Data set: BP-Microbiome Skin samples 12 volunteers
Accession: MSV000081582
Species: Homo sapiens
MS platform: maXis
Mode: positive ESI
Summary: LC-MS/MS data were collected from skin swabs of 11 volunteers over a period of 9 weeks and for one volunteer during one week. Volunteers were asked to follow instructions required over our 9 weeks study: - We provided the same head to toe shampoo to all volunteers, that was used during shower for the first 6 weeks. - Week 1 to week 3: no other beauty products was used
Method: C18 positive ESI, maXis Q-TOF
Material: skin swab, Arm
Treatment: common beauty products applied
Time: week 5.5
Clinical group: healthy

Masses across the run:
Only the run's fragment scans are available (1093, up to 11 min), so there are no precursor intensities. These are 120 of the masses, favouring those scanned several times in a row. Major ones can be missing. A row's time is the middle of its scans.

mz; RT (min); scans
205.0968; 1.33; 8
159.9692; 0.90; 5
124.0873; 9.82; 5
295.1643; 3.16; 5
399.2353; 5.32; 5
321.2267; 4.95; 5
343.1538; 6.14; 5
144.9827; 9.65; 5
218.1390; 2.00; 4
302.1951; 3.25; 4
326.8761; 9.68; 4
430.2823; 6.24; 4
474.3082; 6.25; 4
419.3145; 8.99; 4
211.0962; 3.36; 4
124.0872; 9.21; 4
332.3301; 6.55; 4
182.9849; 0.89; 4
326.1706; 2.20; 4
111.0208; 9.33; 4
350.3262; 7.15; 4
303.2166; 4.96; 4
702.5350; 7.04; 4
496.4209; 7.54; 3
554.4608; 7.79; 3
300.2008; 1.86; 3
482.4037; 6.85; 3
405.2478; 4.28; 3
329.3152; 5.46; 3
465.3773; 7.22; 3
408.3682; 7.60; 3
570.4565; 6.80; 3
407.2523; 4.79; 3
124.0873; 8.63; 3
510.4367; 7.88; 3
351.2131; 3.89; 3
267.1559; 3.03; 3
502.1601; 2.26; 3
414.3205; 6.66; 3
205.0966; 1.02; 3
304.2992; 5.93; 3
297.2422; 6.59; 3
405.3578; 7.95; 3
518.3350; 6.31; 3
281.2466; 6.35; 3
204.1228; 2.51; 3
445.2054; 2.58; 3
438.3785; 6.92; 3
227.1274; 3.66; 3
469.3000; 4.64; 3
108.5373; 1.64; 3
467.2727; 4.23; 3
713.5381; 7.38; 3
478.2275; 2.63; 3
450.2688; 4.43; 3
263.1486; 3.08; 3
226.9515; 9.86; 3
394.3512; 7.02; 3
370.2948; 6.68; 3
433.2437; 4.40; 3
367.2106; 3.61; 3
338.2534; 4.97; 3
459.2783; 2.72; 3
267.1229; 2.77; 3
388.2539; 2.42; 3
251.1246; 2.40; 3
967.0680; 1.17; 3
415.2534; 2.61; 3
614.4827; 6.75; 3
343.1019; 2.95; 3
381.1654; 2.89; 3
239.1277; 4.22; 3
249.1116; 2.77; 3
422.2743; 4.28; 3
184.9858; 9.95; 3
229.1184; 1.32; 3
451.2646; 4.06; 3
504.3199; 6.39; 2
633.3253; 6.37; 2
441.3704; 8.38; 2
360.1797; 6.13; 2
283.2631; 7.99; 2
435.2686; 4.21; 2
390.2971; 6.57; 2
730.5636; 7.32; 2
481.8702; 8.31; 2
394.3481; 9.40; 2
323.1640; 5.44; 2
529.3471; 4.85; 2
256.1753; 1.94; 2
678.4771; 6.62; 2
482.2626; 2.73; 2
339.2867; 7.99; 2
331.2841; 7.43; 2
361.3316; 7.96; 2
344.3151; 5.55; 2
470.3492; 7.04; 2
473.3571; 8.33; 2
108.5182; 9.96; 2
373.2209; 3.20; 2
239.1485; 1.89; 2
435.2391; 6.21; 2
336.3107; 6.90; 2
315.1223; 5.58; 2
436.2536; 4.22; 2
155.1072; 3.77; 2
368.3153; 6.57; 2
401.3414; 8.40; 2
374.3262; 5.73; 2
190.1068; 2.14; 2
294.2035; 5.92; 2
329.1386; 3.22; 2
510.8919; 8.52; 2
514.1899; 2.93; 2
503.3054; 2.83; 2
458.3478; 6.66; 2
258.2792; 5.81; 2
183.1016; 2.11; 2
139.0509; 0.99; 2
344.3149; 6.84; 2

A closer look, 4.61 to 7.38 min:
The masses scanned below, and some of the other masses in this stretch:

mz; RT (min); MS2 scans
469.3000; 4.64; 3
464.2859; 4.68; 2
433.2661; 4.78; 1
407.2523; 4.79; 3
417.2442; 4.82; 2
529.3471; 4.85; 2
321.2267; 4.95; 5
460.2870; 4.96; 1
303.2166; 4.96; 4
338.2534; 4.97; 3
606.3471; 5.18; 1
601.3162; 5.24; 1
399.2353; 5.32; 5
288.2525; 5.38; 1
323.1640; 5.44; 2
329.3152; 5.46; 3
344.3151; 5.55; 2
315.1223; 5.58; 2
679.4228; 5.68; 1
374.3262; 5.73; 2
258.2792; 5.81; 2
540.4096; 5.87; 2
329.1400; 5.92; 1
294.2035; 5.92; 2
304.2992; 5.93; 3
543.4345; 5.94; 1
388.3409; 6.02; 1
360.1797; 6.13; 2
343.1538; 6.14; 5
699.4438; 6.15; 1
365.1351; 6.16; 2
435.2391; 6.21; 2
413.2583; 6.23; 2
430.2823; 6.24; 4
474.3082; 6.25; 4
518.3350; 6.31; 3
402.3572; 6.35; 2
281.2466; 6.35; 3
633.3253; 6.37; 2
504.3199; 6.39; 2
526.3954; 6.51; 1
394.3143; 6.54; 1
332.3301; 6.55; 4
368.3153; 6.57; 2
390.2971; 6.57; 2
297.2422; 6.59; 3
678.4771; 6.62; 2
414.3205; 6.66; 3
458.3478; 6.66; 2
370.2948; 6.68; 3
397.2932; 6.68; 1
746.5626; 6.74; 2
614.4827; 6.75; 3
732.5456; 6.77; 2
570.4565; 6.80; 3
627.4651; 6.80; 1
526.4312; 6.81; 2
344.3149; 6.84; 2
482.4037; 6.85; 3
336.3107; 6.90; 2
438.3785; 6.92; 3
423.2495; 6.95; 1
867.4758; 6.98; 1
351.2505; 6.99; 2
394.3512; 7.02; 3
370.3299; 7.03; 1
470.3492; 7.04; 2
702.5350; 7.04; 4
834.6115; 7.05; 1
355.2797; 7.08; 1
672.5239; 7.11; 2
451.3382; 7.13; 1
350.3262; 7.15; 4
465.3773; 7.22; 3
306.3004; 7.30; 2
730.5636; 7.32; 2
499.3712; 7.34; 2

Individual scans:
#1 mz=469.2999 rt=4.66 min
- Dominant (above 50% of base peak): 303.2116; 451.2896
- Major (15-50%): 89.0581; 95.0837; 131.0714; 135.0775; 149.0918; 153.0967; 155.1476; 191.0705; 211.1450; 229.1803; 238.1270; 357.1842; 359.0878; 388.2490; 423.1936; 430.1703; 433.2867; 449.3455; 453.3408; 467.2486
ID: Mass differences fit H2O to 451.2896. No formula scored well. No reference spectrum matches.

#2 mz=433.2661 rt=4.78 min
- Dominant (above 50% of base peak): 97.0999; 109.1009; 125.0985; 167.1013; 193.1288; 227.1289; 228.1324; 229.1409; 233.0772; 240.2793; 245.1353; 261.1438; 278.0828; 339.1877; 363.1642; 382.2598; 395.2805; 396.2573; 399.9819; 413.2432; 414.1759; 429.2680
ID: Small ions: 109.1009 C8H13+, 97.0999 C7H13+. No formula scored well. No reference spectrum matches.

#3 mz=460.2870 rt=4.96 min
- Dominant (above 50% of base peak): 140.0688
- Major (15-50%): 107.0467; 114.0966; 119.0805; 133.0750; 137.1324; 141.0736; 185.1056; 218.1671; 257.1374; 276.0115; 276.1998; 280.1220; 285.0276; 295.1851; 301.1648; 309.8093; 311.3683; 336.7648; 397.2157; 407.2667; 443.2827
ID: Small ions: 137.1324 C10H17+, 119.0805 C4H11N2O2+. No formula scored well. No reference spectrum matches.

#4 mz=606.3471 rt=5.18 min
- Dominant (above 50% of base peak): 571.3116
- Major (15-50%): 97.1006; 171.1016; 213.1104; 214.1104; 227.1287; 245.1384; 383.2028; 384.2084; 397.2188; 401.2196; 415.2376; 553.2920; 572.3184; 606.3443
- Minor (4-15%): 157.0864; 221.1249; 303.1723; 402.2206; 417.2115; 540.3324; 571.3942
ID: Ion formula C29H52NO12+; adduct and structure open. This scan alone may not settle the call.
Assigned peaks: m/z 97.1006 C7H13+ | m/z 157.0864 C8H13O3+ | m/z 171.1016 C9H15O3+ | m/z 213.1104 C11H17O4+ | m/z 227.1287 C12H19O4+ | m/z 245.1384 C12H21O5+ | m/z 303.1723 C22H23O+ | m/z 383.2028 C20H31O7+ | m/z 397.2188 C21H33O7+ | m/z 401.2196 C20H33O8+ | m/z 417.2115 C20H33O9+ | m/z 540.3324 C25H50NO11+ | m/z 571.3116 C29H47O11+ | m/z 606.3443 precursor

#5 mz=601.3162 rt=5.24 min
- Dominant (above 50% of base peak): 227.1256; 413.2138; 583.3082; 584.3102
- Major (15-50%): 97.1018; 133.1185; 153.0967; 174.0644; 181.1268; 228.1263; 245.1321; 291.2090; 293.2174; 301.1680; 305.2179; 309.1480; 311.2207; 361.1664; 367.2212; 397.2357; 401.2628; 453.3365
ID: Mass differences fit H2O to 583.3082. Small ions: 97.1018 C7H13+. No formula scored well. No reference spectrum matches.

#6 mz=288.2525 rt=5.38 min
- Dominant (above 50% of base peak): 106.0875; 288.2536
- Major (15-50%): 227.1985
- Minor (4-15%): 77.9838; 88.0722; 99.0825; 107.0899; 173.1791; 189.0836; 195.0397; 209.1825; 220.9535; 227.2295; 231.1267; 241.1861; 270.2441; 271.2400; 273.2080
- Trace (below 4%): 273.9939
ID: Tentatively Lauryl diethanolamide, CCCCCCCCCCCC(=O)N(CCO)CCO or a related isomer (C16H33NO3, [M+H]+).
Assigned peaks: m/z 106.0875 C4H12NO2+ | m/z 227.1985 C14H27O2+ | m/z 270.2441 C16H32NO2+ | m/z 288.2536 precursor

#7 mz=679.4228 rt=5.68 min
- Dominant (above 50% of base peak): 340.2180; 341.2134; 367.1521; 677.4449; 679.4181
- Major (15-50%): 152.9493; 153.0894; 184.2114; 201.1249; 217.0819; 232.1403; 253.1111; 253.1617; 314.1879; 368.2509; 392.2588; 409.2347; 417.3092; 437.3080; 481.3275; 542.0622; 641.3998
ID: Best ion formula, uncertain: C32H64NaO13+. Another ion of the same compound would help confirm this.

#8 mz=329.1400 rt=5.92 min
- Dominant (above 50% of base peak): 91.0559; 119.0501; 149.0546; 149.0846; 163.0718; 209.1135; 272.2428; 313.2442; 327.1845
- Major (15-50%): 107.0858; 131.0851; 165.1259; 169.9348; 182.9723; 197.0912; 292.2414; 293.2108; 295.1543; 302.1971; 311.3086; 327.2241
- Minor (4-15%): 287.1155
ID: Best ion formula, uncertain: C19H21O5+. Another ion of the same compound would help confirm this. Much of the strong signal is not assigned to this ion.

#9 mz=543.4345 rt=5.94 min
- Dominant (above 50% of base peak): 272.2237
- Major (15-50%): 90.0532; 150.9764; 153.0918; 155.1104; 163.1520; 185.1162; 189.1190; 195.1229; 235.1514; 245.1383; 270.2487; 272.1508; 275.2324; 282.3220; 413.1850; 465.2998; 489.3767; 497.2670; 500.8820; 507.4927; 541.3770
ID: Ion formula C30H59N2O6+; adduct and structure open. This scan alone may not settle the call. Much of the strong signal is not assigned to this ion.

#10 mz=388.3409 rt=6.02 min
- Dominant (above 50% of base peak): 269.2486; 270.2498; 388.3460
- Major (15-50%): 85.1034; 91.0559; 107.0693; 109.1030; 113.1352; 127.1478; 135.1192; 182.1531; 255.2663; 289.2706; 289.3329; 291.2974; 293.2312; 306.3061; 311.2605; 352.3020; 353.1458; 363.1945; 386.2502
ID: Small ions: 127.1478 C9H19+, 107.0693 C4H11O3+. No formula scored well. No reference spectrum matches.

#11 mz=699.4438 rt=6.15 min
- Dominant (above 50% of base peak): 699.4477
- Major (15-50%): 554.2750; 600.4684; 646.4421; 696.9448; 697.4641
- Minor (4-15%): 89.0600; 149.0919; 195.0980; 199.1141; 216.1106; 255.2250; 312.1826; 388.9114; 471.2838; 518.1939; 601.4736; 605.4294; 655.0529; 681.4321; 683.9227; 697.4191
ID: Mass differences fit H2O to 681.4321. Small ions: 89.0600 C4H9O2+. No formula scored well. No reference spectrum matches.

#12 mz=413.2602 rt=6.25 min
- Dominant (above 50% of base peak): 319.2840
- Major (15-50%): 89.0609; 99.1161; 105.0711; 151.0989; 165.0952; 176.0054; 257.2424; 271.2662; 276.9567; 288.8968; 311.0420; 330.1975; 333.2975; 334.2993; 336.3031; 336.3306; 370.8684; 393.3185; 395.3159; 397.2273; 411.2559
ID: Best ion formula, uncertain: C19H41O7S+. This scan alone may not settle the call. Much of the strong signal is not assigned to this ion.

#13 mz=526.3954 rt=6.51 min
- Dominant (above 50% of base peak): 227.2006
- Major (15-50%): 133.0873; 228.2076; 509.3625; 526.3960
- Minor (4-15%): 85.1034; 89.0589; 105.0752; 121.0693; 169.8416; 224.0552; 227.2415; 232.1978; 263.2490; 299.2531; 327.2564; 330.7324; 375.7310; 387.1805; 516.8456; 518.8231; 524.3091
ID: Ion formula C26H56NO9+; adduct and structure open. This scan alone may not settle the call.

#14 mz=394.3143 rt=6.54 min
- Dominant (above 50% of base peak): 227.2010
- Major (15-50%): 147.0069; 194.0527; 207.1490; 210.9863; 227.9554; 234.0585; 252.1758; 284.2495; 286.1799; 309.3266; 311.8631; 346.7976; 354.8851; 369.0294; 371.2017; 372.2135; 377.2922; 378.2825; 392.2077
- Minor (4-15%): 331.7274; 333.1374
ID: Best ion formula, uncertain: C20H44NO6+. This scan alone may not settle the call. Much of the strong signal is not assigned to this ion.

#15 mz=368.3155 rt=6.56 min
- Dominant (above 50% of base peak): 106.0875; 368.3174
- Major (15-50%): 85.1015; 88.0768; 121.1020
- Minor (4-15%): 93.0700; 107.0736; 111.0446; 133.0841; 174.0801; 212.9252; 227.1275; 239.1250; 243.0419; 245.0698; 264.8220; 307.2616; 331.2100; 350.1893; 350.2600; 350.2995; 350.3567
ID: Best ion formula, uncertain: C22H42NO3+.
Assigned peaks: m/z 85.1015 C6H13+ | m/z 88.0768 C4H10NO+ | m/z 93.0700 C7H9+ | m/z 106.0875 C4H12NO2+ | m/z 111.0446 C6H7O2+ | m/z 121.1020 C9H13+ | m/z 307.2616 C20H35O2+ | m/z 368.3174 precursor

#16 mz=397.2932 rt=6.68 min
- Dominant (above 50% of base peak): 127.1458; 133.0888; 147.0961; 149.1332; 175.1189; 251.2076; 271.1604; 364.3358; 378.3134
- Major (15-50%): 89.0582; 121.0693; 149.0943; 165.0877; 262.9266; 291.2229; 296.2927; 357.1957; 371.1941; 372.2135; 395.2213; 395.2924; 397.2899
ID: Small ions: 149.1332 C11H17+, 89.0582 C4H9O2+. No formula scored well. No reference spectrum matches.

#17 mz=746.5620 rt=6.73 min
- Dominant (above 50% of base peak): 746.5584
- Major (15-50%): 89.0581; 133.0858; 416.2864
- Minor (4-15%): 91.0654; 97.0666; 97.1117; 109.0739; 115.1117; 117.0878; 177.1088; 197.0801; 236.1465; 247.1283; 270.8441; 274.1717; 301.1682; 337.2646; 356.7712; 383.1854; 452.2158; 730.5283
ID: Best ion formula, uncertain: C37H80NO13+. This scan alone may not settle the call.

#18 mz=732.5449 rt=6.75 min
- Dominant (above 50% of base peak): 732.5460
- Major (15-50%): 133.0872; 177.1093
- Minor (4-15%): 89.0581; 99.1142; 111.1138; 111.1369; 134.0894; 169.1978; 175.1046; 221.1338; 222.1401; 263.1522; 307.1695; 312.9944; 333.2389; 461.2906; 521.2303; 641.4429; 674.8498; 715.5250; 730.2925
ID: Best ion formula, uncertain: C36H78NO13+.

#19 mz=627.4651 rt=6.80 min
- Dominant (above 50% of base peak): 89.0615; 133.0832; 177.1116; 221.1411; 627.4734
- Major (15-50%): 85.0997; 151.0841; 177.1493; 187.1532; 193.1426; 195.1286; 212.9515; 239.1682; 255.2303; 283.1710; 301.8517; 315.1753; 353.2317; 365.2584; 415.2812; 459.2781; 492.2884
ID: Ion formula C32H67O11+; adduct and structure open. This scan alone may not settle the call. Much of the strong signal is not assigned to this ion.

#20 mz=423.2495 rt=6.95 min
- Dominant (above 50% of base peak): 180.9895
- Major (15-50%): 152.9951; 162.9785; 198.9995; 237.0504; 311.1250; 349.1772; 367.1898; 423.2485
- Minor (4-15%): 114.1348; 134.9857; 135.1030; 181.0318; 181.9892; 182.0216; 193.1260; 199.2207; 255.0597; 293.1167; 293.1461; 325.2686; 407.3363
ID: Likely dibutyl 2-dibutoxyphosphorylbutanedioate, CCCCOC(=O)CC(C(=O)OCCCC)P(=O)(OCCCC)OCCCC (C20H39O7P, [M+H]+).
Assigned peaks: m/z 152.9951 C3H6O5P+ | m/z 162.9785 C4H4O5P+ | m/z 180.9895 C4H6O6P+ | m/z 198.9995 C4H8O7P+ | m/z 237.0504 C8H14O6P+ | m/z 293.1167 C12H22O6P+ | m/z 311.1250 C12H24O7P+ | m/z 349.1772 C16H30O6P+ | m/z 367.1898 C16H32O7P+ | m/z 423.2485 precursor
Possible structures for C20H39O7P [M+H]+ (probability): dibutyl 2-dibutoxyphosphorylbutanedioate, CCCCOC(=O)CC(C(=O)OCCCC)P(=O)(OCCCC)OCCCC 0.72 | other 0.28

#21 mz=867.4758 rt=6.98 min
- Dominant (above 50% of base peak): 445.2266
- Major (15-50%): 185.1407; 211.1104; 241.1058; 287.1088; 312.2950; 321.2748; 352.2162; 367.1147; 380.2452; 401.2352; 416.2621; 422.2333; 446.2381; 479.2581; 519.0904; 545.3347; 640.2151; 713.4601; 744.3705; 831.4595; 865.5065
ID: Elutes with scan 20, and together they fit one molecule, C20H39O7P, as [M+H]+ there and [2M+Na]+ here. That would make the ion C40H78NaO14P2+.
Assigned peaks: m/z 321.2748 C19H38NaO2+

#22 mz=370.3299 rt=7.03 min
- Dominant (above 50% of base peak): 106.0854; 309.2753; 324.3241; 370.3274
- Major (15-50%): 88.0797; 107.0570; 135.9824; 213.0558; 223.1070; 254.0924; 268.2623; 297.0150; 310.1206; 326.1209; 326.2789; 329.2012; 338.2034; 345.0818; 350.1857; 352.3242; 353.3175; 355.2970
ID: Best ion formula, uncertain: C22H44NO3+. Much of the strong signal is not assigned to this ion.

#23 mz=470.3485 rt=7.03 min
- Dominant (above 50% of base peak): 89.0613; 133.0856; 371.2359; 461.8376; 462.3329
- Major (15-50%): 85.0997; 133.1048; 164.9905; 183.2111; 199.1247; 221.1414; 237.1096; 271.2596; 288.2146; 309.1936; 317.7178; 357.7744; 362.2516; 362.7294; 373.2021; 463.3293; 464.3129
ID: Best ion formula, uncertain: C26H48NO6+. Much of the strong signal is not assigned to this ion.

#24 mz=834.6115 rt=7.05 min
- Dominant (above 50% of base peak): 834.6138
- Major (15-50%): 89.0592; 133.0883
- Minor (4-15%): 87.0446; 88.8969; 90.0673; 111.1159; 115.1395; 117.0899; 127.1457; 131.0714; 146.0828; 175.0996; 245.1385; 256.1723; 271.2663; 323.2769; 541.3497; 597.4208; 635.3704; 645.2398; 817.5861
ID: Mass differences fit NH3 to 817.5861. Small ions: 111.1159 C8H15+, 89.0592 C4H9O2+, 87.0446 C4H7O2+. No formula scored well. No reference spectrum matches.

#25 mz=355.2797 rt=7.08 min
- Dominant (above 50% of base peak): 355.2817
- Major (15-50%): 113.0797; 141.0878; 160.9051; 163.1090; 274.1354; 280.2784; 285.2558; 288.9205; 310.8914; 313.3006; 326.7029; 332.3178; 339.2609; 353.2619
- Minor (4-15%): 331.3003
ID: Best ion formula, uncertain: C19H40NaO4+. Another ion of the same compound would help confirm this.

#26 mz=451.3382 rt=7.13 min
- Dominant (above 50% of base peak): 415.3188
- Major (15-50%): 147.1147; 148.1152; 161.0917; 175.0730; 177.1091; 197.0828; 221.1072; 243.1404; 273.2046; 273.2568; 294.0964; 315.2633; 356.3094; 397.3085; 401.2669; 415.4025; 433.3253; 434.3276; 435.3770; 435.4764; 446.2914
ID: Mass differences fit H2O to 433.3253, 2 H2O to 415.3188, 3 H2O to 397.3085. No formula scored well. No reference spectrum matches.

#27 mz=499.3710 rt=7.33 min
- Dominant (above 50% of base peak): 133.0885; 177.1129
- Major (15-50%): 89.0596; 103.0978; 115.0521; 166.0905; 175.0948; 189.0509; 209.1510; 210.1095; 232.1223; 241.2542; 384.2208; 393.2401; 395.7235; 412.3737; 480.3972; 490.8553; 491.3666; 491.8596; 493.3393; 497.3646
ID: Small ions: 103.0978 C3H11N4+, 89.0596 C4H9O2+. No formula scored well. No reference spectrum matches.

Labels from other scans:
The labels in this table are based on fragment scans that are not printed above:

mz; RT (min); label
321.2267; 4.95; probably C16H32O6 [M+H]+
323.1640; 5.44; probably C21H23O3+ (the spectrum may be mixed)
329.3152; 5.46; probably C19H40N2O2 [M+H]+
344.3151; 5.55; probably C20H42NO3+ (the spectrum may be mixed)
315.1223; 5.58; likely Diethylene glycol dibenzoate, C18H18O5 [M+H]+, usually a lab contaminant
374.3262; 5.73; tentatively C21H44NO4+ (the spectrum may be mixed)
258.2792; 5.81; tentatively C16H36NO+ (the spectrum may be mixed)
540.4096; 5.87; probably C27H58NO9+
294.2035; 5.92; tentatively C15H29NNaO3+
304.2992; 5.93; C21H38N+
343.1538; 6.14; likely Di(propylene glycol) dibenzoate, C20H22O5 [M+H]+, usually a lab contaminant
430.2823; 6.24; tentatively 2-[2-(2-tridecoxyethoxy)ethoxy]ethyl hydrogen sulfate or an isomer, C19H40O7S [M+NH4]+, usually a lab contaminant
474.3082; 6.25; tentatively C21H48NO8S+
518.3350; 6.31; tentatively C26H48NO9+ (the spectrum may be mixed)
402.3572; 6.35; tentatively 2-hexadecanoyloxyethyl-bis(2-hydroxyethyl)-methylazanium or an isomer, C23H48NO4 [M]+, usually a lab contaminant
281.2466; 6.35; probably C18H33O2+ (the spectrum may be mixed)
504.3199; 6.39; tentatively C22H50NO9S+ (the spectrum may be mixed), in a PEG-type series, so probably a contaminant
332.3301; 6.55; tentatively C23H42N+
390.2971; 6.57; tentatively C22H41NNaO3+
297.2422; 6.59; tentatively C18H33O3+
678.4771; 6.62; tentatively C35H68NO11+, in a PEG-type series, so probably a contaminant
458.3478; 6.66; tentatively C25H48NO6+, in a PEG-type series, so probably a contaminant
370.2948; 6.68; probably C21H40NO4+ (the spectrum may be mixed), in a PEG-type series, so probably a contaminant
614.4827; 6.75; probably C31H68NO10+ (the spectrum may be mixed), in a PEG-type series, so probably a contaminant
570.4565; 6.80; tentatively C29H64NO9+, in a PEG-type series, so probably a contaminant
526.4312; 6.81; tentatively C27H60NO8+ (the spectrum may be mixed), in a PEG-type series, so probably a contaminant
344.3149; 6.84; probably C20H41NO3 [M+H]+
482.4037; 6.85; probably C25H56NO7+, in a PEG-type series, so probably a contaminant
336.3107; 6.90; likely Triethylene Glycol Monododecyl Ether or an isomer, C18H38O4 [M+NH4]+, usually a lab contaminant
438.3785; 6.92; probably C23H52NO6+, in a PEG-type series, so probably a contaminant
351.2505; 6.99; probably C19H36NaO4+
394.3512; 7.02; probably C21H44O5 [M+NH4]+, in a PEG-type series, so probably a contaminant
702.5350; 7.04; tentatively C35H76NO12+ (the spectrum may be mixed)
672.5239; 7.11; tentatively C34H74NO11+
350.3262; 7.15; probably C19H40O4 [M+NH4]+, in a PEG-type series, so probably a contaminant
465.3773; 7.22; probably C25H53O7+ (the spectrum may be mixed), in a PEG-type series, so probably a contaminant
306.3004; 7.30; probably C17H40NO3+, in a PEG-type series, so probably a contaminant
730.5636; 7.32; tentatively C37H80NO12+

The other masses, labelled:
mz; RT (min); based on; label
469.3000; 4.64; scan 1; no label
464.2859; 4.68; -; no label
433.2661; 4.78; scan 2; no label
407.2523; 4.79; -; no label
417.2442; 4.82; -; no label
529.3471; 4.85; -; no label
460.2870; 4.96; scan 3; no label
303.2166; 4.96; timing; probably [M+H-H2O]+ of the molecule that gives 321.2267 (C16H32O6)
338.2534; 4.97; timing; probably [M+NH4]+ of the molecule that gives 321.2267 (C16H32O6)
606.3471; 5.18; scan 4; probably C29H52NO12+
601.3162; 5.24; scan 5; no label
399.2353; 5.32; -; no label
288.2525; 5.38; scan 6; tentatively Lauryl diethanolamide or an isomer, C16H33NO3 [M+H]+, usually a lab contaminant
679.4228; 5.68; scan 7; tentatively C32H64NaO13+
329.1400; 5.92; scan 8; tentatively C19H21O5+ (the spectrum may be mixed)
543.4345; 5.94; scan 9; probably C30H59N2O6+ (the spectrum may be mixed)
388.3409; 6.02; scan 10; no label
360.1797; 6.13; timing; probably [M+NH4]+ of the molecule that gives 343.1538 (likely Di(propylene glycol) dibenzoate), usually a lab contaminant
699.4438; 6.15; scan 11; no label
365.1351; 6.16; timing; probably [M+Na]+ of the molecule that gives 343.1538 (likely Di(propylene glycol) dibenzoate), usually a lab contaminant
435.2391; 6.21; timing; probably [M+Na]+ of the molecule that gives 430.2823 (C19H40O7S), usually a lab contaminant
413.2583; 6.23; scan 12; tentatively C19H41O7S+ (the spectrum may be mixed)
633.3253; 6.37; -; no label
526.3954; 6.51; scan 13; probably C26H56NO9+
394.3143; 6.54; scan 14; tentatively C20H44NO6+ (the spectrum may be mixed)
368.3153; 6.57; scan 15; tentatively C22H42NO3+
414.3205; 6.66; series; likely an ethoxylated polymer, in a series with steps of C2H4O
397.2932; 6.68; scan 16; no label
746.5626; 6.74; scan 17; tentatively C37H80NO13+
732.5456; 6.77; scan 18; tentatively C36H78NO13+
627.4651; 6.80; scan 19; probably C32H67O11+ (the spectrum may be mixed), in a PEG-type series, so probably a contaminant
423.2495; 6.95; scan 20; likely dibutyl 2-dibutoxyphosphorylbutanedioate, C20H39O7P [M+H]+, usually a lab contaminant
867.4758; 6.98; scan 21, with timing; probably [2M+Na]+ of the molecule that gives 423.2495 (likely dibutyl 2-dibutoxyphosphorylbutanedioate), usually a lab contaminant
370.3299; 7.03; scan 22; tentatively C22H44NO3+ (the spectrum may be mixed)
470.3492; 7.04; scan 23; tentatively C26H48NO6+ (the spectrum may be mixed)
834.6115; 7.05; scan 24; no label
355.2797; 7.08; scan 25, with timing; probably [M+Na]+ of the molecule that gives 350.3262 (C19H40O4), in a PEG-type series, so probably a contaminant
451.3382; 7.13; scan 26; no label
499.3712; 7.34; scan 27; no label

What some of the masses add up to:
- At 4.95 min, 3 masses probably come from one molecule, C16H32O6: 321.2267 [M+H]+, 338.2534 [M+NH4]+ and 303.2166 [M+H-H2O]+.
- At 6.14 min, 3 masses probably come from one molecule, likely Di(propylene glycol) dibenzoate (C20H22O5), usually a lab contaminant: 343.1538 [M+H]+, 365.1351 [M+Na]+ and 360.1797 [M+NH4]+.
- At 6.24 min, 2 masses probably come from one molecule, tentatively 2-[2-(2-tridecoxyethoxy)ethoxy]ethyl hydrogen sulfate or an isomer (C19H40O7S), usually a lab contaminant: 430.2823 [M+NH4]+ and 435.2391 [M+Na]+.
- At 6.95 min, 2 masses probably come from one molecule, likely dibutyl 2-dibutoxyphosphorylbutanedioate (C20H39O7P), usually a lab contaminant: 423.2495 [M+H]+ and 867.4758 [2M+Na]+.
- At 7.15 min, 2 masses probably come from one molecule, C19H40O4, in a PEG-type series, so probably a contaminant: 350.3262 [M+NH4]+ and 355.2797 [M+Na]+.